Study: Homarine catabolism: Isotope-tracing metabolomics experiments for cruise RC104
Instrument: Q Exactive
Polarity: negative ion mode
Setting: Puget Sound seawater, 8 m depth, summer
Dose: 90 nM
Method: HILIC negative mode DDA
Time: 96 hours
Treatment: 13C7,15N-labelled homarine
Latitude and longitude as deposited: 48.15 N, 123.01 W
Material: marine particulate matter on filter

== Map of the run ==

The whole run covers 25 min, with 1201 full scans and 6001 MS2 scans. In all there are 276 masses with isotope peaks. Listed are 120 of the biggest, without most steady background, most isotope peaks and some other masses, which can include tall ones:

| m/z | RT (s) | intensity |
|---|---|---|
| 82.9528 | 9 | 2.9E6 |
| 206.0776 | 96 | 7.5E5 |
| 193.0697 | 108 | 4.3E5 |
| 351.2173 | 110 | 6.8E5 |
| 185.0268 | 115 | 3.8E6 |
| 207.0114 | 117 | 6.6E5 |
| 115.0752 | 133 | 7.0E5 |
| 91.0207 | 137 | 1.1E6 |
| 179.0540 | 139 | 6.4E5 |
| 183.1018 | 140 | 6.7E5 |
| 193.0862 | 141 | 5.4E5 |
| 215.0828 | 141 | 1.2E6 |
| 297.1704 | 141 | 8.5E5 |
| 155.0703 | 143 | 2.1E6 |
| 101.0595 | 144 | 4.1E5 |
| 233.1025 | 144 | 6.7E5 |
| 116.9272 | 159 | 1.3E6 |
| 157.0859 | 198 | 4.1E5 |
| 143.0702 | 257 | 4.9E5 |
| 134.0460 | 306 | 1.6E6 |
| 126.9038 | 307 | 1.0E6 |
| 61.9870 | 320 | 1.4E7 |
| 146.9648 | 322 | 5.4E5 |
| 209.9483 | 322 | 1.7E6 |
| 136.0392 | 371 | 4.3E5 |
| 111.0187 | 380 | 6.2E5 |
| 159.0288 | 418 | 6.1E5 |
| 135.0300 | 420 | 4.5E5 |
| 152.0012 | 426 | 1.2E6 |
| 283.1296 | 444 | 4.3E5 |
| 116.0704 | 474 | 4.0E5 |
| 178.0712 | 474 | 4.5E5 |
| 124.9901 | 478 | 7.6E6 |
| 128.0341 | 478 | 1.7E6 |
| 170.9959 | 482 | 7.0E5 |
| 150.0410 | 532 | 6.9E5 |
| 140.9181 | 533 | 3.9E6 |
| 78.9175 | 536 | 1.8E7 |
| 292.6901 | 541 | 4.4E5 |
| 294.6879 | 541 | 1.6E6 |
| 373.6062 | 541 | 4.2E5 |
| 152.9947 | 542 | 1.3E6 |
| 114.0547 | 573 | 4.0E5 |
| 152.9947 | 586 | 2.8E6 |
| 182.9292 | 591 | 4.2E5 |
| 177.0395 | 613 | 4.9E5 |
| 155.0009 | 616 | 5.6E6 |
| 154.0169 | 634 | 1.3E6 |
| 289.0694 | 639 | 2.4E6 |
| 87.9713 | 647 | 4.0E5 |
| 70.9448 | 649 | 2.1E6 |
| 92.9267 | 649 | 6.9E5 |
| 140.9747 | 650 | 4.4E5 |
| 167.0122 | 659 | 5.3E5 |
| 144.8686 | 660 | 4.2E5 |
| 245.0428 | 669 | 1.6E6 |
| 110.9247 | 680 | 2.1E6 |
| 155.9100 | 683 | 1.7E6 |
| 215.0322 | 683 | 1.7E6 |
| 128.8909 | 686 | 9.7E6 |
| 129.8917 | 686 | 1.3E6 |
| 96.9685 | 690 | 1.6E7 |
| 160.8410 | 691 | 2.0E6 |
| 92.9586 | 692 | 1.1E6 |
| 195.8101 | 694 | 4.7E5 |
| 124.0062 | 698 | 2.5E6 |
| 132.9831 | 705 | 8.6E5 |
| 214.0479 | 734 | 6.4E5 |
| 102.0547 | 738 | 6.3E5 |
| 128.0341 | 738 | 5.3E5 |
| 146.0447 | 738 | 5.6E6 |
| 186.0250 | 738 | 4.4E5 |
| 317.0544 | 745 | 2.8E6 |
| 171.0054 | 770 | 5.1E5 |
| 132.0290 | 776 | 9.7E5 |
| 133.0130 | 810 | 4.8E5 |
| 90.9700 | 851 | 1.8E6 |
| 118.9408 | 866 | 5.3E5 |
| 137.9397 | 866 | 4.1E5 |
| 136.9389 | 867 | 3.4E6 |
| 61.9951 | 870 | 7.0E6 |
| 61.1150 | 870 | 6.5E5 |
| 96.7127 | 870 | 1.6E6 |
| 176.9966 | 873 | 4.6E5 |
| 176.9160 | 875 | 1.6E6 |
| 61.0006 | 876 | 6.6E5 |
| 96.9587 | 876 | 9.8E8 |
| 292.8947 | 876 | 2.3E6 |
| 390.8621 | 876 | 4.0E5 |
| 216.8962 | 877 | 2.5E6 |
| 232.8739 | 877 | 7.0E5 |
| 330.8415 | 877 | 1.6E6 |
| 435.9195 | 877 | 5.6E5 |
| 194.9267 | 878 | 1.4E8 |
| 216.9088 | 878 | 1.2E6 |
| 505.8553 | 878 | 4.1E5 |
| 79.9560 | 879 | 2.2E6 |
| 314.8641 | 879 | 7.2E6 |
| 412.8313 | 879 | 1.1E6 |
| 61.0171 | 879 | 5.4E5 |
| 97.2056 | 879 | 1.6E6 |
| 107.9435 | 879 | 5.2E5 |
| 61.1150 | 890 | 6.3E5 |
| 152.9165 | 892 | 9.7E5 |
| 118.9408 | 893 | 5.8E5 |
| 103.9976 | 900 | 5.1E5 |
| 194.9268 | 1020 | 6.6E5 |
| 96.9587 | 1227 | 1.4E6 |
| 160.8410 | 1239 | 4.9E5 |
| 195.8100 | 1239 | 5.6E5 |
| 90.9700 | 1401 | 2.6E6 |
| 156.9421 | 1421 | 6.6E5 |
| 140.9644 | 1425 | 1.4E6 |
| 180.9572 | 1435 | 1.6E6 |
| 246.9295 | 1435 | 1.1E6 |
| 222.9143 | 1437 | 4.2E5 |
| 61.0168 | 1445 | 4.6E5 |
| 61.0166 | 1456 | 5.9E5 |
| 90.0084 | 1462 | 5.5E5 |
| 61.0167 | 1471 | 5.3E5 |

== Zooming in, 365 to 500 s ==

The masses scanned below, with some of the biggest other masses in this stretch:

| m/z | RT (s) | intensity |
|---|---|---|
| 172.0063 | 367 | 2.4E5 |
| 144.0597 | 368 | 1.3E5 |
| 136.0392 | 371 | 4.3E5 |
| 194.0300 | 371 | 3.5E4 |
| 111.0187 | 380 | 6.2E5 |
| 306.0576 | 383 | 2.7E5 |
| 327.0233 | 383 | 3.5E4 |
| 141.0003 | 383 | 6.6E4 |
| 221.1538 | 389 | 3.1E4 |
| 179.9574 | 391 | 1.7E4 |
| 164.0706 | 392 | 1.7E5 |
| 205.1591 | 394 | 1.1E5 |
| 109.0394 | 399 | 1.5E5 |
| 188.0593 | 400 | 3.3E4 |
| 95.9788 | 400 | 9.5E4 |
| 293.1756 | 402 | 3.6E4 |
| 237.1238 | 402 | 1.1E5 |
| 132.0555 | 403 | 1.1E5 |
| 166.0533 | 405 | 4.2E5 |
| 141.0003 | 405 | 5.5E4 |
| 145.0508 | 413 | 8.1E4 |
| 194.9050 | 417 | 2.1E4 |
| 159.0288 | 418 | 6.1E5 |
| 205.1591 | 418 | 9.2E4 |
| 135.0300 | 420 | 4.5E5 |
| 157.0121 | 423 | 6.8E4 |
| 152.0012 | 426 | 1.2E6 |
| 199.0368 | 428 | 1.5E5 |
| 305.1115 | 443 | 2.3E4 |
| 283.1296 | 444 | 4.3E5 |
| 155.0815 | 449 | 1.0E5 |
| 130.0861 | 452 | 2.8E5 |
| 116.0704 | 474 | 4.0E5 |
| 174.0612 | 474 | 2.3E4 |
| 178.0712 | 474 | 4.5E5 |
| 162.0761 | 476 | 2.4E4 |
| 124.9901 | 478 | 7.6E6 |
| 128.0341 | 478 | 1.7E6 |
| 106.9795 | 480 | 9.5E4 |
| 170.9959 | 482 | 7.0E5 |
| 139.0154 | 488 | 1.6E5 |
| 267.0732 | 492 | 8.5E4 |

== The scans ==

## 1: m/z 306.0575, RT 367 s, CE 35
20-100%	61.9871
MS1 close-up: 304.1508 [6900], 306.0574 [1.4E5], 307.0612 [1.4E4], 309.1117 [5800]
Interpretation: Reads as inorganic or metal-containing ion. (p = 0.65)

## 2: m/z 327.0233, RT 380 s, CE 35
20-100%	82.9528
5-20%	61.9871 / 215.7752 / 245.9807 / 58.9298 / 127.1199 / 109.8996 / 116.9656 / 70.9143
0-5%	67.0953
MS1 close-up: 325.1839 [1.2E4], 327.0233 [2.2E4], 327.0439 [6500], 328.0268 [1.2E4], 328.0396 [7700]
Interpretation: Reads as inorganic or metal-containing ion. (p = 0.65)

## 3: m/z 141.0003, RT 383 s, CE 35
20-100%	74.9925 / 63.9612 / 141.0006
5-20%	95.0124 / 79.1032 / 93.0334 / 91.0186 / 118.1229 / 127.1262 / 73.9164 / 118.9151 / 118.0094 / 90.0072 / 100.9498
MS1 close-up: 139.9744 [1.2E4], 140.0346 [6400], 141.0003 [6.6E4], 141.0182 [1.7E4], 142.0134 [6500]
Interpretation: Ion formula probably C6H5O2S-. A better scan would help confirm this.

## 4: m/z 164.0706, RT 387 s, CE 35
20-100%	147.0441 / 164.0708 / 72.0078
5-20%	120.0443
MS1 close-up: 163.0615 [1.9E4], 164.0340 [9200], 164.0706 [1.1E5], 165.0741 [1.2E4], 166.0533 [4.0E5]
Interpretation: Composition C9H10NO2-; not identified further. A better scan would help confirm this.

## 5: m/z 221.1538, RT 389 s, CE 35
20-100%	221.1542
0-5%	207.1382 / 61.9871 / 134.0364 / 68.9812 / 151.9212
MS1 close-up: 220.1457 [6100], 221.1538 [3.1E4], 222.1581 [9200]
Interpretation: Composition C14H21O2-; not identified further. A better scan would help confirm this.

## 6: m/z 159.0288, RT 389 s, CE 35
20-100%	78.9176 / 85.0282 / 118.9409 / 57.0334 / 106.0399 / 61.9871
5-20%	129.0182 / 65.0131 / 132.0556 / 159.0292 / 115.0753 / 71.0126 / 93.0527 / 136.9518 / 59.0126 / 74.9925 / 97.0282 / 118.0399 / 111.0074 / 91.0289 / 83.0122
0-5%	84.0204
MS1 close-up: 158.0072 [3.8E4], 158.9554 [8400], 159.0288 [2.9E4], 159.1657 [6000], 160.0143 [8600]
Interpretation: Ion formula probably C6H7O5-. Much of the strong signal is not assigned to this ion.

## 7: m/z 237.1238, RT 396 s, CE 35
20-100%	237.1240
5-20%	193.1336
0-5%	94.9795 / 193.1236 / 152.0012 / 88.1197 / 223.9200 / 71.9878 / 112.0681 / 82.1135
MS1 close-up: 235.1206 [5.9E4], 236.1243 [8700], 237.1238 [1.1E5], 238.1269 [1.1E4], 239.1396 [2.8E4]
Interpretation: Ion formula probably C12H17N2O3-. A better scan would help confirm this.

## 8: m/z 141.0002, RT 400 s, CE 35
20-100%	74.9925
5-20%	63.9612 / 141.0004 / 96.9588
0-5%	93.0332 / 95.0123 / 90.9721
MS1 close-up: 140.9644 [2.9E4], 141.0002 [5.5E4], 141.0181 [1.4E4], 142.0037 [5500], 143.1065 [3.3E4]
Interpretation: Reads as inorganic or metal-containing ion. A better scan would help confirm this. (p = 0.78)

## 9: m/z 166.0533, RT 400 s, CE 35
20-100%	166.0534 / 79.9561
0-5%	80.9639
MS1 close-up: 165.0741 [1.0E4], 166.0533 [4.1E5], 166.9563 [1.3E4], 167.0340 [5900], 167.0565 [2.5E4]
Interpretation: Reads as inorganic or metal-containing ion. A better scan would help confirm this. (p = 0.78)

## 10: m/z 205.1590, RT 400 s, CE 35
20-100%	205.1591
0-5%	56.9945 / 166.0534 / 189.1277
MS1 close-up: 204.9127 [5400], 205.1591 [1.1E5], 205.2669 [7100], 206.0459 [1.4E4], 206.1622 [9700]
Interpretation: Ion formula probably C14H21O-. A better scan would help confirm this.

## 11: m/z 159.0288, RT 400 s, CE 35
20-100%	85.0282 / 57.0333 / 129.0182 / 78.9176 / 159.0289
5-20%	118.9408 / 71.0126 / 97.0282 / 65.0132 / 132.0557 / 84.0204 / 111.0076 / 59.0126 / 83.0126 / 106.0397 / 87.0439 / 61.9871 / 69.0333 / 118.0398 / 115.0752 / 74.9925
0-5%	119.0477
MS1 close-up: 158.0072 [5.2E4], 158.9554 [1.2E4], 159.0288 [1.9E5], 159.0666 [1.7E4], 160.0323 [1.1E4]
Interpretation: Likely formula C6H8O5 ([M-H]-, ion C6H7O5-).

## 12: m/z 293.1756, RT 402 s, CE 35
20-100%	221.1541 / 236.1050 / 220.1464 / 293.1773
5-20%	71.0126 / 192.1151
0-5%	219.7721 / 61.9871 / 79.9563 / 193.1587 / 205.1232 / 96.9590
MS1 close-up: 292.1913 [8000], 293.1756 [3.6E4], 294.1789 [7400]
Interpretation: [M-H]- of C17H26O4; probably CC(C)(C)C1=CC(O)(CCC(=O)O)C=C(C(C)(C)C)C1=O or a near isomer. (p = 0.81). Likely class: Prenol lipids.
Candidates for C17H26O4 [M-H]-, with the chance of each:
CC(C)(C)C1=CC(O)(CCC(=O)O)C=C(C(C)(C)C)C1=O: 43%
none of these: 57%
Annotated peaks:
293.1773 C17H25O4- (precursor)
236.1050 C13H16O4-•
221.1541 C14H21O2- loss of C3H4O2
220.1464 C14H20O2-•

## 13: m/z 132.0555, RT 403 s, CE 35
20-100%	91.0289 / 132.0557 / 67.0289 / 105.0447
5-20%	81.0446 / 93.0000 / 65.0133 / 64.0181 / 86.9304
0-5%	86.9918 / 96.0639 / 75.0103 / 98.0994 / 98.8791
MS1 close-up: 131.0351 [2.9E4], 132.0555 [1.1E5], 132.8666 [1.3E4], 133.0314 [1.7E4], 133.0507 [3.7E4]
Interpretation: Ion formula probably C7H6N3-. The call may need more than this one scan.

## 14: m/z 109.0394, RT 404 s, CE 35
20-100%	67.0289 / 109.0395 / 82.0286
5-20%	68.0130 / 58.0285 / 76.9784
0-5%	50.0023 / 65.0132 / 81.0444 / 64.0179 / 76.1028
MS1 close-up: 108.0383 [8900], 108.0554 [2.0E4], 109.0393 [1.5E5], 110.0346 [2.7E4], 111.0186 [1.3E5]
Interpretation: Neutral losses: HCN to 82.0286, C2H2O to 67.0289. No confident formula. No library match.

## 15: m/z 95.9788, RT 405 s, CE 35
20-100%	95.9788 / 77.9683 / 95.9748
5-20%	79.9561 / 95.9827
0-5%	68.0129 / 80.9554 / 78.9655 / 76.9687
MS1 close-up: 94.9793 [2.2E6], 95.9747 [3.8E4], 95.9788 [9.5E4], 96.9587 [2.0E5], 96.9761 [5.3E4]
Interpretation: Reads as inorganic or metal-containing ion. (p = 0.80)

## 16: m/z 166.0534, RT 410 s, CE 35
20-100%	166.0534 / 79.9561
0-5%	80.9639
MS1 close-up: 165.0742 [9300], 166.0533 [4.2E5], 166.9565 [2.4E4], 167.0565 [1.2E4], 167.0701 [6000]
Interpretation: Reads as inorganic or metal-containing ion. A better scan would help confirm this. (p = 0.76)

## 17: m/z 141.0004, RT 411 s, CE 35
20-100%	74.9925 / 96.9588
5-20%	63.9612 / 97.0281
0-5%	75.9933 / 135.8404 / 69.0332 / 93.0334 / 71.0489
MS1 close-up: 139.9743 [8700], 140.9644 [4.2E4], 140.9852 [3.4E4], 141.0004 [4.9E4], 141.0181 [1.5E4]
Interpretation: Ion formula probably C6H5O2S-. A better scan would help confirm this. Much of the strong signal is not assigned to this ion. The spectrum may be mixed.

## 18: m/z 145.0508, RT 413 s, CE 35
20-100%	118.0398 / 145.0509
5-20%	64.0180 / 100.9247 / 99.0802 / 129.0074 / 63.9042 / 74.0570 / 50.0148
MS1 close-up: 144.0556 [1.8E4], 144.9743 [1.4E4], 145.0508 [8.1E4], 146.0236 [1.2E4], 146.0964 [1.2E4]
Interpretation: Composition C7H5N4-; not identified further. A better scan would help confirm this.

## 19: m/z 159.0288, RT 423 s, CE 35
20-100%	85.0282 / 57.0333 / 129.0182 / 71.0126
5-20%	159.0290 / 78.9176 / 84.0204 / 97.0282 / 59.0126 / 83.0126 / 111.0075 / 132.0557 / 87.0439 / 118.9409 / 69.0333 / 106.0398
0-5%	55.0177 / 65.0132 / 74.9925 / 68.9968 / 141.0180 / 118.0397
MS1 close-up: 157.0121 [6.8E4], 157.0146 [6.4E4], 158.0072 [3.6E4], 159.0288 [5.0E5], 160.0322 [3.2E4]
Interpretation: Ion formula probably C6H7O5-. A better scan would help confirm this.

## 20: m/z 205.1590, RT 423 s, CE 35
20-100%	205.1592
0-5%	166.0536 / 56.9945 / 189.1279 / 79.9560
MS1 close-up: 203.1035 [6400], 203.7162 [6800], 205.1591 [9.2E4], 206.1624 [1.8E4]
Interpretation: Ion formula probably C14H21O-. A better scan would help confirm this.

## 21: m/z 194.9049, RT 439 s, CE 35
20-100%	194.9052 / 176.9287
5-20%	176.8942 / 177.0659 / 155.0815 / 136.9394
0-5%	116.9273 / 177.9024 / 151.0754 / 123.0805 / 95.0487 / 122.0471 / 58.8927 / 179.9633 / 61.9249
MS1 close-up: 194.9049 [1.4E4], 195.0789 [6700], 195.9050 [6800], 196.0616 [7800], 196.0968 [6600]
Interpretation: Reads as inorganic or metal-containing ion. (p = 0.80)

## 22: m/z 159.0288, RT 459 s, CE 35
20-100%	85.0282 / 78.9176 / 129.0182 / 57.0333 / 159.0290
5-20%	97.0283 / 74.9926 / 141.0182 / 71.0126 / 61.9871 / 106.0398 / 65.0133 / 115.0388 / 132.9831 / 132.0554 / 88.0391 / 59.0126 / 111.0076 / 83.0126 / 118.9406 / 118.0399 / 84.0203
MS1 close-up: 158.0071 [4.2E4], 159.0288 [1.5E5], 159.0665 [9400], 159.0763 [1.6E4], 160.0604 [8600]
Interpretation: Ion formula probably C6H7O5-. A better scan would help confirm this.

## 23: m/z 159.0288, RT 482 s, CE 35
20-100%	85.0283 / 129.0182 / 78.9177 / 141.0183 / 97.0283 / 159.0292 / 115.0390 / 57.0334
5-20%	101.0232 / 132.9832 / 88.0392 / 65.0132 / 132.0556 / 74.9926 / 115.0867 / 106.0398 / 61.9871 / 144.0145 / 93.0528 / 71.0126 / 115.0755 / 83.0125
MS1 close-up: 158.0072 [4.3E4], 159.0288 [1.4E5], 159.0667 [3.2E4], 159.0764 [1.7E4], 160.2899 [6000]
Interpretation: Ion formula probably C6H7O5-. A better scan would help confirm this.

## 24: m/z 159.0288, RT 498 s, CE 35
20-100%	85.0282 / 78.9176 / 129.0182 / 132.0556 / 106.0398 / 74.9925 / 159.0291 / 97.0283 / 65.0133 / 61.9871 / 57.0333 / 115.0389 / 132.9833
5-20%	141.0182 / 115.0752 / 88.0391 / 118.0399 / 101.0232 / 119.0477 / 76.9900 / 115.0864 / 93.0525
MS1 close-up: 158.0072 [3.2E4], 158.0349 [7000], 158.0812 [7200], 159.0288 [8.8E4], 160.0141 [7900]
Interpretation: Ion formula probably C6H7O5-. A better scan would help confirm this.

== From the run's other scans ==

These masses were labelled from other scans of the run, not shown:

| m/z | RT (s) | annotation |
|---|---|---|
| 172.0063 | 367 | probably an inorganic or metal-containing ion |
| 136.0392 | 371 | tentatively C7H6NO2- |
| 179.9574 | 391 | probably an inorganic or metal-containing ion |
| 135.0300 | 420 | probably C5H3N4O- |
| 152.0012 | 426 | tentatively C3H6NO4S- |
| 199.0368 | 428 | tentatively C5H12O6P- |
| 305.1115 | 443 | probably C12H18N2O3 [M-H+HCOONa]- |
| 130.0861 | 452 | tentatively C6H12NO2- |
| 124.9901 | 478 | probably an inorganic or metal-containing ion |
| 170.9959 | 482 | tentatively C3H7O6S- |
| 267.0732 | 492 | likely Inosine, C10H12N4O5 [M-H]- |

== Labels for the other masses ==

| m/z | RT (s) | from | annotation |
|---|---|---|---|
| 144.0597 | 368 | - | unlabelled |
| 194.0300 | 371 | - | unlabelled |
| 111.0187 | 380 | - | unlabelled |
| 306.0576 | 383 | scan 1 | probably an inorganic or metal-containing ion |
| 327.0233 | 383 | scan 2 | probably an inorganic or metal-containing ion |
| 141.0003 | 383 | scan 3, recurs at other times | tentatively C6H5O2S- (perhaps background, or a peak's tail) |
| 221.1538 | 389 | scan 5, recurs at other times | probably C14H21O2- (perhaps background, or a peak's tail) |
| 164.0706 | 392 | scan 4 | probably C9H10NO2- |
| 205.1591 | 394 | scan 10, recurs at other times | tentatively C14H21O- (perhaps background, or a peak's tail) |
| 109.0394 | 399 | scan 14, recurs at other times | unlabelled (perhaps background, or a peak's tail) |
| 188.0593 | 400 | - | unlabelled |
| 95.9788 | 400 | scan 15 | probably an inorganic or metal-containing ion |
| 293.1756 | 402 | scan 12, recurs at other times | likely CC(C)(C)C1=CC(O)(CCC(=O)O)C=C(C(C)(C)C)C1=O or an isomer, C17H26O4 [M-H]-, usually a lab contaminant (perhaps background, or a peak's tail) |
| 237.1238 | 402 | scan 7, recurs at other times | tentatively C12H17N2O3- (perhaps background, or a peak's tail) |
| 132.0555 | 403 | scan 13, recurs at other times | tentatively C7H6N3- (perhaps background, or a peak's tail) |
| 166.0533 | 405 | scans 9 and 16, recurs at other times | probably an inorganic or metal-containing ion (perhaps background, or a peak's tail) |
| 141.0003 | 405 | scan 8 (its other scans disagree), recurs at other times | probably an inorganic or metal-containing ion (perhaps background, or a peak's tail) |
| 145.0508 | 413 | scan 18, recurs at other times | probably C7H5N4- (perhaps background, or a peak's tail) |
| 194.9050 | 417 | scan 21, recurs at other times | probably an inorganic or metal-containing ion (perhaps background, or a peak's tail) |
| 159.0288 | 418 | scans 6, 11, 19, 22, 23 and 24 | probably C6H8O5 [M-H]- |
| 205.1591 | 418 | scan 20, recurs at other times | tentatively C14H21O- (perhaps background, or a peak's tail) |
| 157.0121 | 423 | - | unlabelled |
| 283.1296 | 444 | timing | probably [M+HCOO]- of the molecule that gives 305.1115 (C12H18N2O3) |
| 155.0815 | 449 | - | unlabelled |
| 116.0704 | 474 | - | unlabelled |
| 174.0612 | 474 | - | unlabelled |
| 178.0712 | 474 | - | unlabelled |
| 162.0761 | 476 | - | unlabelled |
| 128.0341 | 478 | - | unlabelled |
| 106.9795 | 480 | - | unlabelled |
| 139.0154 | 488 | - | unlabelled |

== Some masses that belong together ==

- At 443 s, 2 masses probably come from one molecule, C12H18N2O3: 305.1115 [M-H+HCOONa]- and 283.1296 [M+HCOO]-.